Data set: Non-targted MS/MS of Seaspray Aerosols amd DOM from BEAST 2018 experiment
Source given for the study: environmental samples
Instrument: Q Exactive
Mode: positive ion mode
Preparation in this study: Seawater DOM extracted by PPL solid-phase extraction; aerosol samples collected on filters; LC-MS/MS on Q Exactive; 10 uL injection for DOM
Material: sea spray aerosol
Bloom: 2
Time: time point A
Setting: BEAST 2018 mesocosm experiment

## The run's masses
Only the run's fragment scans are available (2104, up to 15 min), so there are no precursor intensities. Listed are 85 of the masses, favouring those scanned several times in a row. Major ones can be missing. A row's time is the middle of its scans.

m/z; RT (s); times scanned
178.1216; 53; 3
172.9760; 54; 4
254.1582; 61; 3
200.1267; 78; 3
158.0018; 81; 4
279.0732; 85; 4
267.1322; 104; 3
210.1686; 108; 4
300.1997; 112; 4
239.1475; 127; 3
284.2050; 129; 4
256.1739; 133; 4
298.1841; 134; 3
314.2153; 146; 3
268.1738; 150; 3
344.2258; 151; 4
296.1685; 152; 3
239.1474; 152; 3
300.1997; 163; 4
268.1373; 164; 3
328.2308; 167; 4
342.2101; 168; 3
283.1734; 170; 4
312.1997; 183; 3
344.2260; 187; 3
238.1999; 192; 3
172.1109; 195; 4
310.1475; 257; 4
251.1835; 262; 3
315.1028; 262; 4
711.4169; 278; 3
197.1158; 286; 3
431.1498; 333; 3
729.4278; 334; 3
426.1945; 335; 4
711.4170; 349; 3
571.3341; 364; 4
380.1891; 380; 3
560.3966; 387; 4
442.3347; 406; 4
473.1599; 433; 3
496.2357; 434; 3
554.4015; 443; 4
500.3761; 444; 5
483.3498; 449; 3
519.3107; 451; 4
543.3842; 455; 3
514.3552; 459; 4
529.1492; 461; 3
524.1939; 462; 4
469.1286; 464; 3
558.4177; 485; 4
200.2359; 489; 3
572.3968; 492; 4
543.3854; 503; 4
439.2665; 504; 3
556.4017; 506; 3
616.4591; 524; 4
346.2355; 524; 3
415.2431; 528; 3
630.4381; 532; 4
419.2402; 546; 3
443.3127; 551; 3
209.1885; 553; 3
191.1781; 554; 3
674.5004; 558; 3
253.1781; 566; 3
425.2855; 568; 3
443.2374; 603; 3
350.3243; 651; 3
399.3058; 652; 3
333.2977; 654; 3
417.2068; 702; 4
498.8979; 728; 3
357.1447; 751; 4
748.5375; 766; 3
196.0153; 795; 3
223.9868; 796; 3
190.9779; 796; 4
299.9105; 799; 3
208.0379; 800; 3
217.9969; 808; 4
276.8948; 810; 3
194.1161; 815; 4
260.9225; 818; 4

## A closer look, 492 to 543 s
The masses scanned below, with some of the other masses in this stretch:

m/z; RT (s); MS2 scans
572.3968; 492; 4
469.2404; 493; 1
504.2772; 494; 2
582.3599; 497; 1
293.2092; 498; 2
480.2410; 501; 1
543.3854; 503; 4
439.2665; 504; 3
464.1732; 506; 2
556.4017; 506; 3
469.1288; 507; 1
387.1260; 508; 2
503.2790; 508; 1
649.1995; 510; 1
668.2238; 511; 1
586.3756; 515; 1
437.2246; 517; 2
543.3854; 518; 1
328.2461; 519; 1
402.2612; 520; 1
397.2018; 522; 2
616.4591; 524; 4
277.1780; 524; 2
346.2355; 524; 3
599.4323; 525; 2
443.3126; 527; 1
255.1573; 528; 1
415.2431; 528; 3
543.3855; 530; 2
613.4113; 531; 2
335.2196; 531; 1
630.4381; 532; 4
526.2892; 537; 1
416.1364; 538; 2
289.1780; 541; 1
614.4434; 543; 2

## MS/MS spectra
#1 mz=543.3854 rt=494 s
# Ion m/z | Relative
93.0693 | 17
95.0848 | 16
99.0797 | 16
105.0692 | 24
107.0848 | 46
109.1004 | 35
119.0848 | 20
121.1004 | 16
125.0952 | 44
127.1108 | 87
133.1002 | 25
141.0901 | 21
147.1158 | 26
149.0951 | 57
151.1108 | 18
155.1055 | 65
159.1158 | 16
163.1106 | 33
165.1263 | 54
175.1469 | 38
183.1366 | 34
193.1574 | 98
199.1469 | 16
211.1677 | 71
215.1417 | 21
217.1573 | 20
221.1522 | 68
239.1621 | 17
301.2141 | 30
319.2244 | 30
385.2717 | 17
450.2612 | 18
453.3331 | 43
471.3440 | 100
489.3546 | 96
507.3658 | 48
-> Ion C30H55O8+, likely [M+H]+ of C30H54O8; structure open. (p = 0.93). Likely class: Prenol lipids.
Fragment ions: 93.0693 = C7H9+; 95.0848 = C7H11+; 99.0797 = C6H11O+; 105.0692 = C8H9+; 107.0848 = C8H11+; 109.1004 = C8H13+; 119.0848 = C9H11+; 121.1004 = C9H13+; 125.0952 = C8H13O+; 127.1108 = C8H15O+; 133.1002 = C10H13+; 141.0901 = C8H13O2+; 147.1158 = C11H15+; 149.0951 = C10H13O+; 151.1108 = C10H15O+; 155.1055 = C9H15O2+; 159.1158 = C12H15+; 163.1106 = C11H15O+; 165.1263 = C11H17O+; 175.1469 = C13H19+; 183.1366 = C11H19O2+; 193.1574 = C13H21O+; 199.1469 = C15H19+; 211.1677 = C13H23O2+; 215.1417 = C15H19O+; 217.1573 = C15H21O+; 221.1522 = C14H21O2+; 239.1621 = C14H23O3+; 453.3331 = C30H45O3+; 471.3440 = C30H47O4+; 489.3546 = C30H49O5+; 507.3658 = C30H51O6+

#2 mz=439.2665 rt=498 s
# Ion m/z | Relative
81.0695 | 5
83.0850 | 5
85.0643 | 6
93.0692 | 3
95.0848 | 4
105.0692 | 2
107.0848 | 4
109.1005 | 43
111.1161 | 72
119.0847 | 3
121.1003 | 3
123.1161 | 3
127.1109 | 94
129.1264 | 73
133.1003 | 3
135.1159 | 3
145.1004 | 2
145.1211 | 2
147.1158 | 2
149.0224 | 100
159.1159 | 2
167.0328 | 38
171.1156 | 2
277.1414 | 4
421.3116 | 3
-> Ion C24H39O7+, likely [M+H]+ of C24H38O7; structure open. (p = 0.98).
Fragment ions: 81.0695 = C6H9+; 83.0850 = C6H11+; 85.0643 = C5H9O+; 95.0848 = C7H11+; 109.1005 = C8H13+; 111.1161 = C8H15+; 127.1109 = C8H15O+; 129.1264 = C8H17O+; 149.0224 = C8H5O3+; 167.0328 = C8H7O4+; 277.1414 = C16H21O4+

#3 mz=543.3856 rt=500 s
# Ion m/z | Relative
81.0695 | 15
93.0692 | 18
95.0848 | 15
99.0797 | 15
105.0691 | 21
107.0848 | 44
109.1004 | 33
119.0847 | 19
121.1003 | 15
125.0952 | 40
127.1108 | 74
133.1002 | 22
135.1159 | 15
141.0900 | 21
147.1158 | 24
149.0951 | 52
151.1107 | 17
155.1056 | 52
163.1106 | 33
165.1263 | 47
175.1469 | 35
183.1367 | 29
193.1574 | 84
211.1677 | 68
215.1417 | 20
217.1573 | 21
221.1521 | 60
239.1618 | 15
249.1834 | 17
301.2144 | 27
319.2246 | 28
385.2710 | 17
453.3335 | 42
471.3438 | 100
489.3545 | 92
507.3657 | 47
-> Ion C30H55O8+, likely [M+H]+ of C30H54O8; structure open. (p = 0.93). Likely class: Prenol lipids.
Fragment ions: 81.0695 = C6H9+; 93.0692 = C7H9+; 95.0848 = C7H11+; 99.0797 = C6H11O+; 105.0691 = C8H9+; 107.0848 = C8H11+; 109.1004 = C8H13+; 119.0847 = C9H11+; 121.1003 = C9H13+; 125.0952 = C8H13O+; 127.1108 = C8H15O+; 133.1002 = C10H13+; 135.1159 = C10H15+; 141.0900 = C8H13O2+; 147.1158 = C11H15+; 149.0951 = C10H13O+; 151.1107 = C10H15O+; 155.1056 = C9H15O2+; 163.1106 = C11H15O+; 165.1263 = C11H17O+; 175.1469 = C13H19+; 183.1367 = C11H19O2+; 193.1574 = C13H21O+; 211.1677 = C13H23O2+; 215.1417 = C15H19O+; 217.1573 = C15H21O+; 221.1521 = C14H21O2+; 239.1618 = C14H23O3+; 249.1834 = C16H25O2+; 453.3335 = C30H45O3+; 471.3438 = C30H47O4+; 489.3545 = C30H49O5+; 507.3657 = C30H51O6+

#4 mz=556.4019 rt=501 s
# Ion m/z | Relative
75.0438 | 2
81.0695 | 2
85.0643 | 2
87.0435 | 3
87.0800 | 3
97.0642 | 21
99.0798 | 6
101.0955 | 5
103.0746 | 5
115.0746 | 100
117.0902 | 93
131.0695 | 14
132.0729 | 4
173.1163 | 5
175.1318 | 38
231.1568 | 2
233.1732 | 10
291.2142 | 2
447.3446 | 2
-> Ion C27H58NO10+, likely [M+NH4]+ of C27H54O10; structure open. (p = 0.96).
Fragment ions: 97.0642 = C6H9O+; 99.0798 = C6H11O+; 101.0955 = C6H13O+; 103.0746 = C5H11O2+; 115.0746 = C6H11O2+; 117.0902 = C6H13O2+; 131.0695 = C6H11O3+; 173.1163 = C9H17O3+; 175.1318 = C9H19O3+; 233.1732 = C12H25O4+

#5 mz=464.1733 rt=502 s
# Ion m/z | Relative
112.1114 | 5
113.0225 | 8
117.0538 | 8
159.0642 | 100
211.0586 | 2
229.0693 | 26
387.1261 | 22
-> Ion C19H30NO12+, likely [M+NH4]+ of C19H26O12; structure open. (p = 0.98).
Fragment ions: 113.0225 = C5H5O3+; 117.0538 = C5H9O3+; 159.0642 = C7H11O4+; 229.0693 = C10H13O6+; 387.1261 = C17H23O10+

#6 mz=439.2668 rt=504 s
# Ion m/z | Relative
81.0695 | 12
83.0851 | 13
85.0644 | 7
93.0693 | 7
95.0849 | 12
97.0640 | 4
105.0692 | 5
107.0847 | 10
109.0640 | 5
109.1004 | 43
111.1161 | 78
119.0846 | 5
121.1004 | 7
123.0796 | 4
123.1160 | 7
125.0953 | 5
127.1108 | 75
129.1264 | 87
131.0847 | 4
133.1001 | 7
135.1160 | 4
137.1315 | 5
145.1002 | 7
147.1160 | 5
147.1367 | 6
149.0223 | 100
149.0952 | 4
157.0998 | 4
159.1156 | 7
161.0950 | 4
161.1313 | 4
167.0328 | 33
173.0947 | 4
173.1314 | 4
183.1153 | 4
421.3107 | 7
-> Ion C24H39O7+, likely [M+H]+ of C24H38O7; structure open. (p = 0.98).
Fragment ions: 81.0695 = C6H9+; 83.0851 = C6H11+; 85.0644 = C5H9O+; 93.0693 = C7H9+; 95.0849 = C7H11+; 105.0692 = C8H9+; 107.0847 = C8H11+; 109.0640 = C7H9O+; 109.1004 = C8H13+; 111.1161 = C8H15+; 119.0846 = C9H11+; 121.1004 = C9H13+; 123.1160 = C9H15+; 125.0953 = C8H13O+; 127.1108 = C8H15O+; 129.1264 = C8H17O+; 133.1001 = C10H13+; 135.1160 = C10H15+; 137.1315 = C10H17+; 145.1002 = C11H13+; 147.1160 = C11H15+; 147.1367 = C8H19O2+; 149.0223 = C8H5O3+; 157.0998 = C12H13+; 159.1156 = C12H15+; 161.0950 = C11H13O+; 161.1313 = C12H17+; 167.0328 = C8H7O4+; 173.0947 = C12H13O+; 173.1314 = C13H17+

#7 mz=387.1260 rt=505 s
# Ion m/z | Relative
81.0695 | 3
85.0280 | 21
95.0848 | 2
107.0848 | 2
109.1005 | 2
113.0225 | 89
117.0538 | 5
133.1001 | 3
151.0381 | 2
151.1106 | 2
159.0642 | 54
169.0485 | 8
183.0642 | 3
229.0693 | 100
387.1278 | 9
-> Tentative composition C17H23O10+. (p = 0.72).
Fragment ions: 85.0280 = C4H5O2+; 113.0225 = C5H5O3+; 117.0538 = C5H9O3+; 159.0642 = C7H11O4+; 169.0485 = C8H9O4+; 229.0693 = C10H13O6+; 387.1278 = C17H23O10+ (precursor)

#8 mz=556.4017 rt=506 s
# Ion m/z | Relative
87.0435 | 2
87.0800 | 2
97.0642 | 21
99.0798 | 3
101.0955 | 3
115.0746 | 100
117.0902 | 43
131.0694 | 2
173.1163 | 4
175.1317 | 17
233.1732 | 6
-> Ion C27H58NO10+, likely [M+NH4]+ of C27H54O10; structure open. (p = 0.97).
Fragment ions: 97.0642 = C6H9O+; 115.0746 = C6H11O2+; 117.0902 = C6H13O2+; 173.1163 = C9H17O3+; 175.1317 = C9H19O3+; 233.1732 = C12H25O4+

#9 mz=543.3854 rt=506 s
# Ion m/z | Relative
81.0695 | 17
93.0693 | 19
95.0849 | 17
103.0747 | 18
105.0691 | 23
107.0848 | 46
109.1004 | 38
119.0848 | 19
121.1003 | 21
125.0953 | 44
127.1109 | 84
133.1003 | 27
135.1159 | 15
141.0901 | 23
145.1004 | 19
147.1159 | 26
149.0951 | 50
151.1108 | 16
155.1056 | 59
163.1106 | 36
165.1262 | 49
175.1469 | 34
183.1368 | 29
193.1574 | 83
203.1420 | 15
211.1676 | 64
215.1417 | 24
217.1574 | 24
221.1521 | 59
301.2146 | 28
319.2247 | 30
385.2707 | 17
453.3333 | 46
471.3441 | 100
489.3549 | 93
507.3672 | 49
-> Ion C30H55O8+, likely [M+H]+ of C30H54O8; structure open. (p = 0.93). Likely class: Prenol lipids.
Fragment ions: 81.0695 = C6H9+; 93.0693 = C7H9+; 95.0849 = C7H11+; 103.0747 = C5H11O2+; 105.0691 = C8H9+; 107.0848 = C8H11+; 109.1004 = C8H13+; 119.0848 = C9H11+; 121.1003 = C9H13+; 125.0953 = C8H13O+; 127.1109 = C8H15O+; 133.1003 = C10H13+; 135.1159 = C10H15+; 141.0901 = C8H13O2+; 145.1004 = C11H13+; 147.1159 = C11H15+; 149.0951 = C10H13O+; 151.1108 = C10H15O+; 155.1056 = C9H15O2+; 163.1106 = C11H15O+; 165.1262 = C11H17O+; 175.1469 = C13H19+; 183.1368 = C11H19O2+; 193.1574 = C13H21O+; 203.1420 = C14H19O+; 211.1676 = C13H23O2+; 215.1417 = C15H19O+; 217.1574 = C15H21O+; 221.1521 = C14H21O2+; 453.3333 = C30H45O3+; 471.3441 = C30H47O4+; 489.3549 = C30H49O5+

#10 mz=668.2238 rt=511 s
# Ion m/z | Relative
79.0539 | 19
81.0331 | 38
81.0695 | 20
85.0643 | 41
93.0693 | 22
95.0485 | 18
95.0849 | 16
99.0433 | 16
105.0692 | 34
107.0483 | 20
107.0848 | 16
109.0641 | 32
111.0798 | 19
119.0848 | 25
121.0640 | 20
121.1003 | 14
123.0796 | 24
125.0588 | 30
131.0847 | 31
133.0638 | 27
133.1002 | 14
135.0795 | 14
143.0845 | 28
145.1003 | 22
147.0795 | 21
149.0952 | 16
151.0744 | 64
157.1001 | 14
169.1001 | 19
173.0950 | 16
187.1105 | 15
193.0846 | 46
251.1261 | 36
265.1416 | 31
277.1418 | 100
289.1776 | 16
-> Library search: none. Formula candidates: C41H34NO8+, score 0.18. By mass alone: 169.1001 C13H13+, 157.1001 C12H13+, 151.0744 C9H11O2+, 149.0952 C10H13O+, 145.1003 C11H13+, 143.0845 C11H11+, 135.0795 C9H11O+, 133.1002 C10H13+, 131.0847 C10H11+, 125.0588 C7H9O2+, 123.0796 C8H11O+, 121.1003 C9H13+, 121.0640 C8H9O+, 119.0848 C9H11+, 111.0798 C7H11O+, 109.0641 C7H9O+, 107.0848 C8H11+, 107.0483 C7H7O+, 105.0692 C8H9+, 99.0433 C5H7O2+, 95.0849 C7H11+, 95.0485 C6H7O+, 93.0693 C7H9+, 85.0643 C5H9O+, 81.0695 C6H9+, 81.0331 C5H5O+, 79.0539 C6H7+.

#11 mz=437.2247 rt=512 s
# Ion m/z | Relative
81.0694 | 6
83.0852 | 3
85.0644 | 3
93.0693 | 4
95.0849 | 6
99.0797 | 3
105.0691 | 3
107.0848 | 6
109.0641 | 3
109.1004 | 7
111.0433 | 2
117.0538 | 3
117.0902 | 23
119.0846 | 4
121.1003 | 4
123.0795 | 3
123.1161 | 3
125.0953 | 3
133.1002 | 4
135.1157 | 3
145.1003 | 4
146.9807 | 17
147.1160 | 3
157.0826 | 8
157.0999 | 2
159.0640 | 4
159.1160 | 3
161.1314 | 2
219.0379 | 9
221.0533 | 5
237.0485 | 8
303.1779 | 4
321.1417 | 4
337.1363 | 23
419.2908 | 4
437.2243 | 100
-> Ion C18H39NaO8P+, likely [M+Na]+ of C18H39O8P; structure open. (p = 0.90). Likely class: Organic phosphoric acids and derivatives.
Fragment ions: 81.0694 = C6H9+; 83.0852 = C6H11+; 85.0644 = C5H9O+; 93.0693 = C7H9+; 95.0849 = C7H11+; 99.0797 = C6H11O+; 105.0691 = C8H9+; 107.0848 = C8H11+; 109.0641 = C7H9O+; 109.1004 = C8H13+; 111.0433 = C6H7O2+; 117.0538 = C5H9O3+; 117.0902 = C6H13O2+; 119.0846 = C9H11+; 121.1003 = C9H13+; 123.0795 = C8H11O+; 123.1161 = C9H15+; 125.0953 = C8H13O+; 133.1002 = C10H13+; 135.1157 = C10H15+; 145.1003 = C11H13+; 146.9807 = C2H5NaO4P+; 147.1160 = C11H15+; 157.0826 = C6H14NaO3+; 157.0999 = C12H13+; 159.0640 = C7H11O4+; 159.1160 = C12H15+; 161.1314 = C12H17+; 219.0379 = C6H13NaO5P+; 221.0533 = C6H15NaO5P+; 237.0485 = C6H15NaO6P+; 321.1417 = C12H27NaO6P+; 337.1363 = C12H27NaO7P+; 437.2243 = C18H39NaO8P+ (precursor)
Candidates for C18H39O8P [M+Na]+, with the chance of each: bis(2-butoxyethyl) 2-(3-hydroxybutoxy)ethyl phosphate, CCCCOCCOP(=O)(OCCOCCCC)OCCOCCC(C)O: 0.09; bis(2-butoxyethyl) 2-(4-hydroxybutoxy)ethyl phosphate, CCCCOCCOP(=O)(OCCOCCCC)OCCOCCCCO: 0.09; other: 0.82

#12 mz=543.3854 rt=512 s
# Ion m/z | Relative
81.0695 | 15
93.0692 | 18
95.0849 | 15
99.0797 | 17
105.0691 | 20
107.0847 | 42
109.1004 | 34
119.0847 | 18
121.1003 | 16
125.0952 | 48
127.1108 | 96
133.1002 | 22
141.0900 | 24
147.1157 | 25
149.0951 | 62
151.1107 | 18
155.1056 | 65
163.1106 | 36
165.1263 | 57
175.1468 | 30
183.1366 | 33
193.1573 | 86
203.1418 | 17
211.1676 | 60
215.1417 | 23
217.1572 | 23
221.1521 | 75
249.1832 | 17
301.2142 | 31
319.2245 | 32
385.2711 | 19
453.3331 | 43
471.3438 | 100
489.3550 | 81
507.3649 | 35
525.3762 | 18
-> Ion C30H55O8+, likely [M+H]+ of C30H54O8; structure open. (p = 0.93). Likely class: Prenol lipids.
Fragment ions: 81.0695 = C6H9+; 93.0692 = C7H9+; 95.0849 = C7H11+; 99.0797 = C6H11O+; 105.0691 = C8H9+; 107.0847 = C8H11+; 109.1004 = C8H13+; 119.0847 = C9H11+; 121.1003 = C9H13+; 125.0952 = C8H13O+; 127.1108 = C8H15O+; 133.1002 = C10H13+; 141.0900 = C8H13O2+; 147.1157 = C11H15+; 149.0951 = C10H13O+; 151.1107 = C10H15O+; 155.1056 = C9H15O2+; 163.1106 = C11H15O+; 165.1263 = C11H17O+; 175.1468 = C13H19+; 183.1366 = C11H19O2+; 193.1573 = C13H21O+; 203.1418 = C14H19O+; 211.1676 = C13H23O2+; 215.1417 = C15H19O+; 217.1572 = C15H21O+; 221.1521 = C14H21O2+; 249.1832 = C16H25O2+; 453.3331 = C30H45O3+; 471.3438 = C30H47O4+; 489.3550 = C30H49O5+; 507.3649 = C30H51O6+; 525.3762 = C30H53O7+

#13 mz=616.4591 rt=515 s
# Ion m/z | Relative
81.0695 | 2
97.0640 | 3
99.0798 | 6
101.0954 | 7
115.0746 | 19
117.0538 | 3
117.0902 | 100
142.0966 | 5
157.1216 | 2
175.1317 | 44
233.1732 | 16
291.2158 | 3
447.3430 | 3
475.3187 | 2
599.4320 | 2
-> [M+NH4]+ of C30H62O11: PPG (10), CC(O)COC(C)COC(C)COC(C)COC(C)COC(C)COC(C)COC(C)COC(C)COC(C)CO, or an isomer much like it. (p = 0.94). Likely class: Organooxygen compounds.
Fragment ions: 99.0798 = C6H11O+; 101.0954 = C6H13O+; 115.0746 = C6H11O2+; 117.0902 = C6H13O2+; 175.1317 = C9H19O3+; 233.1732 = C12H25O4+
Candidates for C30H62O11 [M+NH4]+, with the chance of each: PPG (10), CC(O)COC(C)COC(C)COC(C)COC(C)COC(C)COC(C)COC(C)COC(C)COC(C)CO: 0.47; CC(O)COC(C)COC(C)COC(C)COC(C)COCC(C)OCC(C)OCC(C)OCC(C)OCC(C)O: 0.10; other: 0.43

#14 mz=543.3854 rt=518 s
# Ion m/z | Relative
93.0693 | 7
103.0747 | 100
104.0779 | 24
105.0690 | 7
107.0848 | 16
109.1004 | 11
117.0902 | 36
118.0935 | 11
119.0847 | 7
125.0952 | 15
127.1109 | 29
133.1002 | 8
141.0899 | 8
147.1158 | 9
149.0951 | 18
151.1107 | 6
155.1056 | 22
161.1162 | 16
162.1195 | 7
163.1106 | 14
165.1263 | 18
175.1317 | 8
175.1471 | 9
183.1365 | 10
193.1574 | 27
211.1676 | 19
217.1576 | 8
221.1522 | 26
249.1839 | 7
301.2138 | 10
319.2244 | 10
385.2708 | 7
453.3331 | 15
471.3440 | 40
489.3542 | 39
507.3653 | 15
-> Ion C30H55O8+, likely [M+H]+ of C30H54O8; structure open. (p = 0.89).
Fragment ions: 93.0693 = C7H9+; 103.0747 = C5H11O2+; 105.0690 = C8H9+; 107.0848 = C8H11+; 109.1004 = C8H13+; 117.0902 = C6H13O2+; 119.0847 = C9H11+; 125.0952 = C8H13O+; 127.1109 = C8H15O+; 133.1002 = C10H13+; 141.0899 = C8H13O2+; 147.1158 = C11H15+; 149.0951 = C10H13O+; 151.1107 = C10H15O+; 155.1056 = C9H15O2+; 161.1162 = C8H17O3+; 163.1106 = C11H15O+; 165.1263 = C11H17O+; 175.1317 = C9H19O3+; 175.1471 = C13H19+; 183.1365 = C11H19O2+; 193.1574 = C13H21O+; 211.1676 = C13H23O2+; 217.1576 = C15H21O+; 221.1522 = C14H21O2+; 249.1839 = C16H25O2+; 453.3331 = C30H45O3+; 471.3440 = C30H47O4+; 489.3542 = C30H49O5+; 507.3653 = C30H51O6+

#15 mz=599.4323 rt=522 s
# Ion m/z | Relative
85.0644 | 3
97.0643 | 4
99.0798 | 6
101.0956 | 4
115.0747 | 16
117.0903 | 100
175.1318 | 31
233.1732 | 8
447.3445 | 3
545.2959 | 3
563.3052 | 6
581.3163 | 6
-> Elutes with scan 13, and the two masses fit one molecule, C30H62O11, as [M+NH4]+ there and [M+H]+ here. [M+H]+ of C30H62O11; best candidate, uncertain: PPG (10), CC(O)COC(C)COC(C)COC(C)COC(C)COC(C)COC(C)COC(C)COC(C)COC(C)CO. (p = 0.50). Likely class: Organooxygen compounds.
Fragment ions: 99.0798 = C6H11O+; 101.0956 = C6H13O+; 115.0747 = C6H11O2+; 117.0903 = C6H13O2+; 175.1318 = C9H19O3+; 233.1732 = C12H25O4+
Candidates for C30H62O11 [M+H]+, with the chance of each: PPG (10), CC(O)COC(C)COC(C)COC(C)COC(C)COC(C)COC(C)COC(C)COC(C)COC(C)CO: 0.50; CC(O)COC(C)COC(C)COC(C)COC(C)COCC(C)OCC(C)OCC(C)OCC(C)OCC(C)O: 0.09; other: 0.41

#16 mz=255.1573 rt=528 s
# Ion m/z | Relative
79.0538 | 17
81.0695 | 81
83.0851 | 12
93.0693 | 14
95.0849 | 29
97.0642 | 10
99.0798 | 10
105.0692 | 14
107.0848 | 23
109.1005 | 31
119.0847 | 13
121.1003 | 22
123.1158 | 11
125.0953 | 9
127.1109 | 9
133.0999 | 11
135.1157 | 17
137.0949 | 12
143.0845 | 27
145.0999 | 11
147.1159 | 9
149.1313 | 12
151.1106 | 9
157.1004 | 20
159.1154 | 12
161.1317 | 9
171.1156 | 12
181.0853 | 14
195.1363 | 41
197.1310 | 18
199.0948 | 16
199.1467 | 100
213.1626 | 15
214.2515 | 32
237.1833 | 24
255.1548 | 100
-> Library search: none. No formula scored well. Mass differences fit C4H8 to 199.0948, C2H4O2 to 195.1363, C5H8O4 to 123.1158, C6H10O4 to 109.1005. By mass alone: 161.1317 C12H17+, 151.1106 C10H15O+, 149.1313 C11H17+, 147.1159 C11H15+, 137.0949 C9H13O+, 135.1157 C10H15+, 133.0999 C10H13+, 127.1109 C8H15O+, 125.0953 C8H13O+, 123.1158 C9H15+, 121.1003 C9H13+, 119.0847 C9H11+, 109.1005 C8H13+, 107.0848 C8H11+, 105.0692 C8H9+, 99.0798 C6H11O+, 97.0642 C6H9O+, 95.0849 C7H11+, 93.0693 C7H9+, 83.0851 C6H11+, 81.0695 C6H9+, 79.0538 C6H7+.

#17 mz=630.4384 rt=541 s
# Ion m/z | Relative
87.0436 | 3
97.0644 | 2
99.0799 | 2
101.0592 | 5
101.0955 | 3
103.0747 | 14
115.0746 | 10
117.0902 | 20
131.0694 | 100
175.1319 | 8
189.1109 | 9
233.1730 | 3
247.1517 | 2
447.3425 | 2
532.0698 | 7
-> Ion C30H64NO12+, likely [M+NH4]+ of C30H60O12; structure open. (p = 0.94).
Fragment ions: 101.0592 = C5H9O2+; 103.0747 = C5H11O2+; 115.0746 = C6H11O2+; 117.0902 = C6H13O2+; 131.0694 = C6H11O3+; 175.1319 = C9H19O3+; 189.1109 = C9H17O4+
Candidates for C30H60O12 [M+NH4]+, with the chance of each: CC(O)COC(C)COC(C)COC(C)COC(C)COC(C)COC(C)COC(C)COC(C)COC(C)C(=O)O (in silico): 0.09; CC(O)COC(C)COC(C)COC(C)COC(C)COC(C)COC(C)COC(C)COC(C)COCCC(=O)O: 0.06; other: 0.85

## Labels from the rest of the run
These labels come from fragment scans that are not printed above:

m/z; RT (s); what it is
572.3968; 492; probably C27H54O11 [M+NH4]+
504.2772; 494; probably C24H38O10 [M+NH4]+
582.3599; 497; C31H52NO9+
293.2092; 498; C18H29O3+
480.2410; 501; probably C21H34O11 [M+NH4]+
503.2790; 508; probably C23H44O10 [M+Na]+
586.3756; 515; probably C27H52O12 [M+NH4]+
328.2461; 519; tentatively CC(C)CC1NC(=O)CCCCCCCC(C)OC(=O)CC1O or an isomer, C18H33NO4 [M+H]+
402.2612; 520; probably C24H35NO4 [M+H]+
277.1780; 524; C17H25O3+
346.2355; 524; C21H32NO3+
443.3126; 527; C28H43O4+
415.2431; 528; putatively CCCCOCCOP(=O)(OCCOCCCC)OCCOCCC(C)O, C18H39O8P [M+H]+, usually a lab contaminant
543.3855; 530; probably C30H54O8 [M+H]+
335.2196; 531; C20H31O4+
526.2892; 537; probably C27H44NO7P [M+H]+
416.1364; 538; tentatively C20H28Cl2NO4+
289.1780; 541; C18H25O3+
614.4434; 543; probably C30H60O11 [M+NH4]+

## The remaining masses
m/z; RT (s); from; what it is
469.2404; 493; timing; probably [M+H-H2O]+ of the molecule that gives 504.2772 (C24H38O10)
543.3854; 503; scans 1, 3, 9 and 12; probably C30H54O8 [M+H]+
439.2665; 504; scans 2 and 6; probably C24H38O7 [M+H]+
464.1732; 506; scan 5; probably C19H26O12 [M+NH4]+
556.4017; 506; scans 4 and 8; probably C27H54O10 [M+NH4]+
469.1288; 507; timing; probably [M+Na]+ of the molecule that gives 464.1732 (C19H26O12)
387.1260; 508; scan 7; tentatively C17H23O10+
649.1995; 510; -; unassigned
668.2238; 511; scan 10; unassigned
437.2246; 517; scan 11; probably C18H39O8P [M+Na]+
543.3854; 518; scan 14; probably C30H54O8 [M+H]+
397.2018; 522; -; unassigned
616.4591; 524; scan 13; PPG (10) or an isomer, C30H62O11 [M+NH4]+, usually a lab contaminant
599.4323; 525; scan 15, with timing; probably [M+H]+ of the molecule that gives 616.4591 (PPG (10) or an isomer), usually a lab contaminant
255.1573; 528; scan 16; unassigned
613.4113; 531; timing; probably [M+H]+ of the molecule that gives 630.4381 (C30H60O12)
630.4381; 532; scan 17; probably C30H60O12 [M+NH4]+

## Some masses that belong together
- At 494 s, 2 masses probably come from one molecule, C24H38O10: 504.2772 [M+NH4]+ and 469.2404 [M+H-H2O]+.
- At 506 s, 2 masses probably come from one molecule, C19H26O12: 464.1732 [M+NH4]+ and 469.1288 [M+Na]+.
- At 524 s, 2 masses probably come from one molecule, PPG (10) or an isomer (C30H62O11), usually a lab contaminant: 616.4591 [M+NH4]+ and 599.4323 [M+H]+.
- At 532 s, 2 masses probably come from one molecule, C30H60O12: 630.4381 [M+NH4]+ and 613.4113 [M+H]+.